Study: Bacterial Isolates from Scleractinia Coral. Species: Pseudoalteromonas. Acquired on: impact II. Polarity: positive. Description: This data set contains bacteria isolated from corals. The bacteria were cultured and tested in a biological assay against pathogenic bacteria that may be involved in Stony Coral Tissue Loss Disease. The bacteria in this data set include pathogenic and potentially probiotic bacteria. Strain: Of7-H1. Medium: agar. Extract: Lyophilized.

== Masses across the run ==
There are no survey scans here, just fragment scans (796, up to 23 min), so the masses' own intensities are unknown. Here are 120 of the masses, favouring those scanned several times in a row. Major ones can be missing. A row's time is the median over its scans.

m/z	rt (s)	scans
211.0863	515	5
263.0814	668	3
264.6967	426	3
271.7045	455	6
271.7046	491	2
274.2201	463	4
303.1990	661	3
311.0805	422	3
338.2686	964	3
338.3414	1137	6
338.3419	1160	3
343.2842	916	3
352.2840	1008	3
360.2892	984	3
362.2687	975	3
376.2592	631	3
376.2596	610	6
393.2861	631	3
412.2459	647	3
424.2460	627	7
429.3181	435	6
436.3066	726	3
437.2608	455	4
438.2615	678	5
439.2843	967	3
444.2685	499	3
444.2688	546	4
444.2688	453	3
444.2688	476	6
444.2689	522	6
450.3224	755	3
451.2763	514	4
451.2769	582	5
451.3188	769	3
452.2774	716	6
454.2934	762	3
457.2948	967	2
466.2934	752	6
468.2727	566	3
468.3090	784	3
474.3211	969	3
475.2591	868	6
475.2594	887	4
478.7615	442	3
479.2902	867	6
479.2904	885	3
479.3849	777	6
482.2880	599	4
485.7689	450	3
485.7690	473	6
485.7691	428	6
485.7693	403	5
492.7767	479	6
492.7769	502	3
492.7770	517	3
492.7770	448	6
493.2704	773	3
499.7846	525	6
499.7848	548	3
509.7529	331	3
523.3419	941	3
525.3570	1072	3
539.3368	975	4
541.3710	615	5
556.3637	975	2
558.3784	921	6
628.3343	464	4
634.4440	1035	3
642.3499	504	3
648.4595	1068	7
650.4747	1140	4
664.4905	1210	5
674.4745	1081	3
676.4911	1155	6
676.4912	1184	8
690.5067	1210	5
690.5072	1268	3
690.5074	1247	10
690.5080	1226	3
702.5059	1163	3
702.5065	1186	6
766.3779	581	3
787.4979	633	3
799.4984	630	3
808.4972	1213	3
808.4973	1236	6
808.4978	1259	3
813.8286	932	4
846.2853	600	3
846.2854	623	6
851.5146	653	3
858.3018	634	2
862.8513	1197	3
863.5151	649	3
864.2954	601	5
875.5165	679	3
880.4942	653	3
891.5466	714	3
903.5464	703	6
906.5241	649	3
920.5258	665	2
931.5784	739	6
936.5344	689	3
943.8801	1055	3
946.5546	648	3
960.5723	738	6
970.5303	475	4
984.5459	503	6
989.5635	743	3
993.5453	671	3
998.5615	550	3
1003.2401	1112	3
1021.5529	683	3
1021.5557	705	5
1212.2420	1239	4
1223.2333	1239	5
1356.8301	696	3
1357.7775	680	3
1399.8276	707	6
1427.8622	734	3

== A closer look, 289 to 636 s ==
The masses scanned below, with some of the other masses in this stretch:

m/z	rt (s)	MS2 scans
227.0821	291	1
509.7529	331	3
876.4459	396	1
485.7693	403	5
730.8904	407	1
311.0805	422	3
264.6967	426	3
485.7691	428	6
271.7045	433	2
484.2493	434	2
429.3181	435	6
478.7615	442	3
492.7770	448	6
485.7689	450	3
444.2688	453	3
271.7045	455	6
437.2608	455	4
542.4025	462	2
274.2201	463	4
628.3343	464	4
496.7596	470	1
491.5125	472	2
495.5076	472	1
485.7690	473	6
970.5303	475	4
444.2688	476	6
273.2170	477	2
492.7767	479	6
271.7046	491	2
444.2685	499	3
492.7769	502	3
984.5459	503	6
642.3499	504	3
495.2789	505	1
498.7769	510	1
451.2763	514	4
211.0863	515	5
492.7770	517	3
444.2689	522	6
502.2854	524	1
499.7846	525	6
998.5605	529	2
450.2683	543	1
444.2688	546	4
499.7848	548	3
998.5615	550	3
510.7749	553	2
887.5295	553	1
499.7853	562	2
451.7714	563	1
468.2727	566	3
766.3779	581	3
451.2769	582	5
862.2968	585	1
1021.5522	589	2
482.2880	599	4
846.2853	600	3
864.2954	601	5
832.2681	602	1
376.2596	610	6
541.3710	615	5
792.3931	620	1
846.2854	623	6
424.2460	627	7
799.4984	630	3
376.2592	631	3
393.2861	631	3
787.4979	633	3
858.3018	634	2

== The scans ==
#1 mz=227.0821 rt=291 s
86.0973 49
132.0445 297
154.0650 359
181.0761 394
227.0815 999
Ion C13H11N2O2+, likely [M+H]+ of C13H10N2O2; structure open. Estimated probability 0.83.
Fragment ions:
  132.0445 C8H6NO+ (loss of C5H5NO)
  154.0650 C11H8N+ (loss of C2H3NO2)
  181.0761 C12H9N2+ (loss of CH2O2)
  227.0815 precursor
Structure candidates for C13H10N2O2 [M+H]+, most likely first:
  2-(9H-pyrido[3,4-b]indol-1-yl)acetic acid, O=C(O)Cc1nccc2c1[nH]c1ccccc12 (in silico) 10%
  something else 90%

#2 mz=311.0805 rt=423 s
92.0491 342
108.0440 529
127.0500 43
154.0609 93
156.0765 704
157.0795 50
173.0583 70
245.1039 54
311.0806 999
[M+H]+ of Sulfadimethoxine (C12H14N4O4S); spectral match. COc1cc(NS(=O)(=O)c2ccc(N)cc2)nc(OC)n1.
Fragment ions:
  92.0491 C6H6N+ from *c1ccc(N)cc1
  108.0440 C6H6NO+
  127.0500 C5H7N2O2+
  154.0609 C6H8N3O2+ from *Nc1cc(OC)nc(OC)n1
  156.0765 C6H10N3O2+ from *Nc1cc(OC)nc(OC)n1
  245.1039 C12H13N4O2+ (loss of H2O2S)
  311.0806 precursor

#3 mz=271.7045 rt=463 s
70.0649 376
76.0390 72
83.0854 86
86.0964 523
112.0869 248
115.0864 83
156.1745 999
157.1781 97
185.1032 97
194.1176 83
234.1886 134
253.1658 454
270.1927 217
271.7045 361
By mass alone: 70.0649 C4H8N+. Possible markers: 70.0649 (proline immonium).

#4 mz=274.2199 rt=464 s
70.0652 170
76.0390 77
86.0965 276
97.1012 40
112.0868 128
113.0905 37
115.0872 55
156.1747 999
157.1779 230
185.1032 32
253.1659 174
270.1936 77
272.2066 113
By mass alone: 156.1747 C10H22N+, 86.0965 C5H12N+, 70.0652 C4H8N+. Possible markers: 86.0965 (leucine or isoleucine immonium), 70.0652 (proline immonium). Formula candidates: C15H32NOS+, score 0.21.

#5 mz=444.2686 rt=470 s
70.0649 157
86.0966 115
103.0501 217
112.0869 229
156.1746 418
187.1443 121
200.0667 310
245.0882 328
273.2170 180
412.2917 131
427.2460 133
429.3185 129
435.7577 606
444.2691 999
By mass alone: 156.1746 C10H22N+, 103.0501 C3H7N2O2+, 86.0966 C5H12N+, 70.0649 C4H8N+. Possible markers: 86.0966 (leucine or isoleucine immonium), 70.0649 (proline immonium).

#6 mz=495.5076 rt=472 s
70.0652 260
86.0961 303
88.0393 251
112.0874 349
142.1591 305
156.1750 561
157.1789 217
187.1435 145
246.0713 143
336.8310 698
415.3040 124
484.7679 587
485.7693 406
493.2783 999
By mass alone: 156.1750 C10H22N+, 142.1591 C9H20N+, 88.0393 C3H6NO2+, 86.0961 C5H12N+, 70.0652 C4H8N+. Possible markers: 86.0961 (leucine or isoleucine immonium), 70.0652 (proline immonium).

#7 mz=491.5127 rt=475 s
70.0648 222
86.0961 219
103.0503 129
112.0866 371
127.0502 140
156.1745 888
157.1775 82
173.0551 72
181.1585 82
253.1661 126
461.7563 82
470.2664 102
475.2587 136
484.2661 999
By mass alone: 173.0551 C6H9N2O4+, 156.1745 C10H22N+, 86.0961 C5H12N+, 70.0648 C4H8N+. Possible markers: 86.0961 (leucine or isoleucine immonium), 70.0648 (proline immonium).

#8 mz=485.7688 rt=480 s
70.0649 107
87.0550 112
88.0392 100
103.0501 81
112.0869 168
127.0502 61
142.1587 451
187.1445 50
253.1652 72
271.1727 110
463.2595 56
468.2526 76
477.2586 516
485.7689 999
By mass alone: 142.1587 C9H20N+, 103.0501 C3H7N2O2+, 88.0392 C3H6NO2+, 87.0550 C3H7N2O+, 70.0649 C4H8N+. Possible markers: 70.0649 (proline immonium).

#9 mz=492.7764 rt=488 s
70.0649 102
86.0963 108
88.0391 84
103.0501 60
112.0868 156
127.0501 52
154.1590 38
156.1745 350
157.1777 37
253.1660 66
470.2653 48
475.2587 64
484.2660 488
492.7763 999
By mass alone: 156.1745 C10H22N+, 154.1590 C10H20N+, 127.0501 C5H7N2O2+, 103.0501 C3H7N2O2+, 88.0391 C3H6NO2+, 86.0963 C5H12N+, 70.0649 C4H8N+. Possible markers: 86.0963 (leucine or isoleucine immonium), 70.0649 (proline immonium).

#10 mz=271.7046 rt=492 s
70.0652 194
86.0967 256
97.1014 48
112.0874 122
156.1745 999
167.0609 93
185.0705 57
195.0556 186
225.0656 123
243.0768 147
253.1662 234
By mass alone: 70.0652 C4H8N+. Possible markers: 70.0652 (proline immonium).

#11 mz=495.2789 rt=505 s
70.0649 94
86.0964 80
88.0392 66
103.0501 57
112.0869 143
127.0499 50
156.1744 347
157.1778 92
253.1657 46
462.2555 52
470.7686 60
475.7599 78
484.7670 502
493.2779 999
By mass alone: 156.1744 C10H22N+, 103.0501 C3H7N2O2+, 88.0392 C3H6NO2+, 86.0964 C5H12N+, 70.0649 C4H8N+.

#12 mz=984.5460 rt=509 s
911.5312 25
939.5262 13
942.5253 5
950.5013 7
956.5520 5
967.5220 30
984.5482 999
Neutral losses: NH3 to 967.5220, CO to 956.5520, CH3NO to 939.5262.

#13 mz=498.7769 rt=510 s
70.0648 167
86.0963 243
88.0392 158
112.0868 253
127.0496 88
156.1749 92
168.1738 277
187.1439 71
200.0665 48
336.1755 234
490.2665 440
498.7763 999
By mass alone: 168.1738 C11H22N+, 156.1749 C10H22N+, 127.0496 C5H7N2O2+, 88.0392 C3H6NO2+, 86.0963 C5H12N+, 70.0648 C4H8N+. Possible markers: 86.0963 (leucine or isoleucine immonium), 70.0648 (proline immonium).

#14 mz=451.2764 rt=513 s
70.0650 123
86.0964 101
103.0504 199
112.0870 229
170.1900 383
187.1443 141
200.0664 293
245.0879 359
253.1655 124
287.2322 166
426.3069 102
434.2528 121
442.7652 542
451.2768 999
By mass alone: 170.1900 C11H24N+, 86.0964 C5H12N+, 70.0650 C4H8N+. Possible markers: 86.0964 (leucine or isoleucine immonium), 70.0650 (proline immonium).

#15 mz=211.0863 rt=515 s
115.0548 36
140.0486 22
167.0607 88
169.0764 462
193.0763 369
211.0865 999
Likely 1-acetyl beta carboline, CC(=O)c1nccc2c1[nH]c1ccccc12 (C13H10N2O, [M+H]+). Estimated probability 0.74.
Fragment ions:
  115.0548 C9H7+ (loss of C4H4N2O)
  140.0486 C10H6N+ (loss of C3H5NO)
  167.0607 C11H7N2+ (loss of C2H4O)
  169.0764 C11H9N2+ (loss of C2H2O)
  193.0763 C13H9N2+ (loss of H2O)
  211.0865 precursor
Structure candidates for C13H10N2O [M+H]+, most likely first:
  1-acetyl beta carboline, CC(=O)c1nccc2c1[nH]c1ccccc12 74%
  1-(3H-benzo[e]benzimidazol-2-yl)ethanone, CC(=O)c1nc2c(ccc3ccccc32)[nH]1 5%
  something else 21%

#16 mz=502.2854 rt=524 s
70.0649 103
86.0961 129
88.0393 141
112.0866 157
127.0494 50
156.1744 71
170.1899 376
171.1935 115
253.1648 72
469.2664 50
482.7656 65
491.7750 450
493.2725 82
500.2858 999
By mass alone: 170.1899 C11H24N+, 156.1744 C10H22N+, 88.0393 C3H6NO2+, 86.0961 C5H12N+, 70.0649 C4H8N+.

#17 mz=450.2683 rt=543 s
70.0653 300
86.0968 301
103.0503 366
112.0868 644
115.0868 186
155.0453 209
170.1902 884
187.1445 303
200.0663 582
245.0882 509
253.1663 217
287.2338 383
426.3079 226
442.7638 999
By mass alone: 170.1902 C11H24N+, 115.0868 C5H11N2O+, 86.0968 C5H12N+, 70.0653 C4H8N+. Possible markers: 86.0968 (leucine or isoleucine immonium), 70.0653 (proline immonium).

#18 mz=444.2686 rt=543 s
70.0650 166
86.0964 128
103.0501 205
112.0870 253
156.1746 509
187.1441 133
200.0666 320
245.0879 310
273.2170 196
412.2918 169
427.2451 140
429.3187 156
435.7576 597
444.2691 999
By mass alone: 156.1746 C10H22N+, 103.0501 C3H7N2O2+, 86.0964 C5H12N+, 70.0650 C4H8N+. Possible markers: 86.0964 (leucine or isoleucine immonium), 70.0650 (proline immonium).

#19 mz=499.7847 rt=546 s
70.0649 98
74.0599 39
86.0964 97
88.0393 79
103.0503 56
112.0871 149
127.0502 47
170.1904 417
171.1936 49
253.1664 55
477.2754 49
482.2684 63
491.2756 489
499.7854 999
By mass alone: 170.1904 C11H24N+, 127.0502 C5H7N2O2+, 88.0393 C3H6NO2+, 86.0964 C5H12N+, 74.0599 C3H8NO+, 70.0649 C4H8N+. Possible markers: 86.0964 (leucine or isoleucine immonium), 70.0649 (proline immonium).

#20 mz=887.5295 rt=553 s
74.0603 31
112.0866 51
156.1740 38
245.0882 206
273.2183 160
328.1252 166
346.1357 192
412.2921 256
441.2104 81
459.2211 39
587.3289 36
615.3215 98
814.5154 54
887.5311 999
By mass alone: 156.1740 C10H22N+, 112.0866 C5H10N3+, 74.0603 C3H8NO+.

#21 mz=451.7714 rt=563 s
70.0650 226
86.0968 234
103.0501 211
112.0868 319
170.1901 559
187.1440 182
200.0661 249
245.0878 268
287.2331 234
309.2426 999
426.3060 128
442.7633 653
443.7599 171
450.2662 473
By mass alone: 170.1901 C11H24N+, 103.0501 C3H7N2O2+, 86.0968 C5H12N+, 70.0650 C4H8N+. Possible markers: 86.0968 (leucine or isoleucine immonium), 70.0650 (proline immonium).

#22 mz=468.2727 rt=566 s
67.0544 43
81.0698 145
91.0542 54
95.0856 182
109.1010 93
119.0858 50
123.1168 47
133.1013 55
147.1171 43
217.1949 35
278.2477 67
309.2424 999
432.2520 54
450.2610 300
Tentatively the lipid LPE 16:1;O (C21H42NO8P, [M+H]+). Estimated probability 0.61.
Fragment ions:
  67.0544 C5H7+
  81.0698 C6H9+
  91.0542 C7H7+
  95.0856 C7H11+
  109.1010 C8H13+
  119.0858 C9H11+
  123.1168 C9H15+
  133.1013 C10H13+
  147.1171 C11H15+
  278.2477 C18H32NO+
  309.2424 C19H33O3+
  432.2520 C21H39NO6P+ (loss of 2 H2O)
  450.2610 C21H41NO7P+ (loss of H2O)

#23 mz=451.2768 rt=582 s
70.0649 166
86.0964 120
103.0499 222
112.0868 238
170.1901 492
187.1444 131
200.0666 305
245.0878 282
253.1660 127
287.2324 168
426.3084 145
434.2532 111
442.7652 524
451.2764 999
By mass alone: 170.1901 C11H24N+, 103.0499 C3H7N2O2+, 86.0964 C5H12N+, 70.0649 C4H8N+. Possible markers: 86.0964 (leucine or isoleucine immonium), 70.0649 (proline immonium).

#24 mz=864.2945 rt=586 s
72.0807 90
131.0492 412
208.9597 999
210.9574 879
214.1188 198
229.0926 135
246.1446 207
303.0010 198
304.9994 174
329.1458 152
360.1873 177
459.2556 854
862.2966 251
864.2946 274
Tentative composition C38H53BrN7O11+. The selected precursor is its M+2 isotope peak. Estimated probability 0.63.

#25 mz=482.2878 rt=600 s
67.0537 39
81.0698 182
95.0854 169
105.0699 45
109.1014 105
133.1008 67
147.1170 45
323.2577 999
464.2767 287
Tentatively the lipid LPE 17:1;O (C22H44NO8P, [M+H]+). Estimated probability 0.70.
Fragment ions:
  81.0698 C6H9+
  95.0854 C7H11+
  105.0699 C8H9+
  109.1014 C8H13+
  133.1008 C10H13+
  147.1170 C11H15+
  323.2577 C20H35O3+
  464.2767 C22H43NO7P+ (loss of H2O)

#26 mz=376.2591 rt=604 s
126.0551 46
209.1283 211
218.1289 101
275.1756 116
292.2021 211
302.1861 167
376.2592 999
[M+H]+ of C21H33N3O3; best candidate, uncertain: CC(C)(C)C(=O)Nc1cc(NC(=O)C(C)(C)C)cc(NC(=O)C(C)(C)C)c1. Estimated probability 0.68.
Fragment ions:
  126.0551 C6H8NO2+
  209.1283 C11H17N2O2+
  218.1289 C12H16N3O+
  275.1756 C16H23N2O2+
  292.2021 C16H26N3O2+ (loss of C5H8O)
  302.1861 C17H24N3O2+ (loss of C4H10O)
  376.2592 precursor
Structure candidates for C21H33N3O3 [M+H]+, most likely first:
  CC(C)(C)C(=O)Nc1cc(NC(=O)C(C)(C)C)cc(NC(=O)C(C)(C)C)c1 68%
  something else 32%

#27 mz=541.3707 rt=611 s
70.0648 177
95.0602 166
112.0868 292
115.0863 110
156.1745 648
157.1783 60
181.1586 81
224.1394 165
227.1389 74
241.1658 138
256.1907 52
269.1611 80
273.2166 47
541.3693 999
Tentative composition C26H49N6O6+. Estimated probability 0.64.
Fragment ions:
  70.0648 C4H8N+
  95.0602 C5H7N2+
  112.0868 C5H10N3+
  115.0863 C5H11N2O+
  156.1745 C10H22N+
  181.1586 C12H21O+
  224.1394 C11H18N3O2+
  227.1389 C11H19N2O3+
  241.1658 C11H21N4O2+
  256.1907 C14H26NO3+
  269.1611 C12H21N4O3+
  273.2166 C14H29N2O3+
  541.3693 precursor

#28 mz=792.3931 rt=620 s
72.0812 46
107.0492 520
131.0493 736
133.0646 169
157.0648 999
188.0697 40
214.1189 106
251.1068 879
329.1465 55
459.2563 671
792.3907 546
[M+H]+ of C40H53N7O10; a weak lead is Alterochromide B, CCC(C)C1NC(=O)C(CC(N)=O)NC(=O)C(CC(N)=O)NC(=O)C(C(C)C)NC(=O)C(NC(=O)C=CC=CC=CC=CC=Cc2ccc(O)cc2)C(C)OC1=O or something close to it. Estimated probability 0.50. Class: Peptidomimetics.
Fragment ions:
  72.0812 C4H10N+
  107.0492 C7H7O+
  131.0493 C9H7O+
  133.0646 C9H9O+
  157.0648 C11H9O+
  214.1189 C9H16N3O3+
  251.1068 C17H15O2+
  329.1465 C13H21N4O6+
  792.3907 precursor

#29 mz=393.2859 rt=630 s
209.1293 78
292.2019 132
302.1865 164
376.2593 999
[M+NH4]+ of C21H33N3O3; best candidate, uncertain: CC(C)(C)C(=O)Nc1cc(NC(=O)C(C)(C)C)cc(NC(=O)C(C)(C)C)c1. Estimated probability 0.65.
Fragment ions:
  209.1293 C11H17N2O2+
  292.2019 C16H26N3O2+
  302.1865 C19H26O3+•
  376.2593 C21H34N3O3+ (loss of NH3)
Structure candidates for C21H33N3O3 [M+NH4]+, most likely first:
  CC(C)(C)C(=O)Nc1cc(NC(=O)C(C)(C)C)cc(NC(=O)C(C)(C)C)c1 65%
  N-[3,5-bis(2-methylbutanoylamino)phenyl]-2-methylbutanamide, CCC(C)C(=O)Nc1cc(NC(=O)C(C)CC)cc(NC(=O)C(C)CC)c1 5%
  something else 30%

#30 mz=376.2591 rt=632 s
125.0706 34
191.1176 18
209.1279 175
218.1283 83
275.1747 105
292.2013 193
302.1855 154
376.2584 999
Comes out with scan 29, and together they fit one molecule, C21H33N3O3, as [M+NH4]+ there and [M+H]+ here. [M+H]+ of C21H33N3O3; best candidate, uncertain: CC(C)(C)C(=O)Nc1cc(NC(=O)C(C)(C)C)cc(NC(=O)C(C)(C)C)c1. Estimated probability 0.69. Class: Benzene and substituted derivatives.
Fragment ions:
  125.0706 C6H9N2O+
  191.1176 C11H15N2O+
  209.1279 C11H17N2O2+
  218.1283 C12H16N3O+
  275.1747 C16H23N2O2+
  292.2013 C16H26N3O2+ (loss of C5H8O)
  302.1855 C17H24N3O2+ (loss of C4H10O)
  376.2584 precursor
Structure candidates for C21H33N3O3 [M+H]+, most likely first:
  CC(C)(C)C(=O)Nc1cc(NC(=O)C(C)(C)C)cc(NC(=O)C(C)(C)C)c1 69%
  something else 31%

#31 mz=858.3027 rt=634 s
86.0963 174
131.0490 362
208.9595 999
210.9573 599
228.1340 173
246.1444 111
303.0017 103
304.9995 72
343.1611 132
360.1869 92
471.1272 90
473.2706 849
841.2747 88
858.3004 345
Ion C39H53BrN7O10+, likely [M+H]+ of C39H52BrN7O10; structure open. Estimated probability 0.80.
Fragment ions:
  86.0963 C5H12N+
  131.0490 C9H7O+
  208.9595 C9H6BrO+
  228.1340 C10H18N3O3+
  841.2747 C39H50BrN6O10+ (loss of NH3)
  858.3004 precursor
Structure candidates for C39H52BrN7O10 [M+H]+, most likely first:
  CCC(C)C1NC(=O)C(NC(=O)C=CC=CC=CC=Cc2ccc(O)c(Br)c2)C(C)OC(=O)C(CC(C)C)NC(=O)C(CC(N)=O)NC(=O)C(CC(N)=O)NC1=O (in silico) 8%
  CCC(C)C1NC(=O)C(NC(=O)C=CC=CC=CC=Cc2ccc(O)c(Br)c2)C(C)OC(=O)C(C(C)CC)NC(=O)C(CC(N)=O)NC(=O)C(CC(N)=O)NC1=O (in silico) 6%
  something else 86%

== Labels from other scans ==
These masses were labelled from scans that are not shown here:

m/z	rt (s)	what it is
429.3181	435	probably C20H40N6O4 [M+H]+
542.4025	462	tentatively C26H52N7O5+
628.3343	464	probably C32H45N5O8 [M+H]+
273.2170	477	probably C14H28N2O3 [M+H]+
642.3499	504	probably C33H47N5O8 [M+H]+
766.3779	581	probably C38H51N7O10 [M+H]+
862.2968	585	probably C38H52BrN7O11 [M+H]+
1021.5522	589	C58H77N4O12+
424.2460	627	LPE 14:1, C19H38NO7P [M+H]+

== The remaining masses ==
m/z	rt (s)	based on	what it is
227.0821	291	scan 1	probably C13H10N2O2 [M+H]+
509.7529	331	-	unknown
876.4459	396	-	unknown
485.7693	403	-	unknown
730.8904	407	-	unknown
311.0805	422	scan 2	putatively Sulfadimethoxine, C12H14N4O4S [M+H]+, often an added standard
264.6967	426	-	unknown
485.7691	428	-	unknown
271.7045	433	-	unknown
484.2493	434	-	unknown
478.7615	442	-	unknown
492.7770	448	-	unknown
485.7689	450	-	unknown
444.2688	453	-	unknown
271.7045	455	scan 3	unknown
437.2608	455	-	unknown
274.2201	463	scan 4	unknown
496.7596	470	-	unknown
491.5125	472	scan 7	unknown
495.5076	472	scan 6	unknown
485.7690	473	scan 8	unknown
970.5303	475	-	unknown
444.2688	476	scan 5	unknown
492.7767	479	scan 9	unknown
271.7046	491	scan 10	unknown
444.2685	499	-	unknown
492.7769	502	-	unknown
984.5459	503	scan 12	unknown
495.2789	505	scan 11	unknown
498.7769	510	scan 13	unknown
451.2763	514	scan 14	unknown
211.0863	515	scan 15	likely 1-acetyl beta carboline, C13H10N2O [M+H]+
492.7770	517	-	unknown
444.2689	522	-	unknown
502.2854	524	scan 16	unknown
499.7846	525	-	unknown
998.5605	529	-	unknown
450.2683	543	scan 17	unknown
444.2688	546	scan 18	unknown
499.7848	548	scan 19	unknown
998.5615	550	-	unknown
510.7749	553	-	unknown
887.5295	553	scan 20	unknown
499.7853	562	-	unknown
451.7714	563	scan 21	unknown
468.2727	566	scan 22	tentatively LPE 16:1;O, C21H42NO8P [M+H]+
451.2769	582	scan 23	unknown
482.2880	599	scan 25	tentatively LPE 17:1;O, C22H44NO8P [M+H]+
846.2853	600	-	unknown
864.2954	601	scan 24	perhaps an isotope peak of C38H53BrN7O11+
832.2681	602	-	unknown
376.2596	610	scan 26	tentatively CC(C)(C)C(=O)Nc1cc(NC(=O)C(C)(C)C)cc(NC(=O)C(C)(C)C)c1, C21H33N3O3 [M+H]+, usually a lab contaminant
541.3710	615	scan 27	tentatively C26H49N6O6+
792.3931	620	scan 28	tentatively Alterochromide B or an isomer, C40H53N7O10 [M+H]+
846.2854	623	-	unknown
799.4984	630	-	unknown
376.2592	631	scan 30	tentatively CC(C)(C)C(=O)Nc1cc(NC(=O)C(C)(C)C)cc(NC(=O)C(C)(C)C)c1, C21H33N3O3 [M+H]+, usually a lab contaminant
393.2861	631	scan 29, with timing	probably [M+NH4]+ of the molecule that gives 376.2592 (C21H33N3O3), usually a lab contaminant
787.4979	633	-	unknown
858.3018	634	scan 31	probably C39H52BrN7O10 [M+H]+

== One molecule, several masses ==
- At 631 s, 2 masses probably come from one molecule, tentatively CC(C)(C)C(=O)Nc1cc(NC(=O)C(C)(C)C)cc(NC(=O)C(C)(C)C)c1 (C21H33N3O3), usually a lab contaminant: 376.2592 [M+H]+ and 393.2861 [M+NH4]+.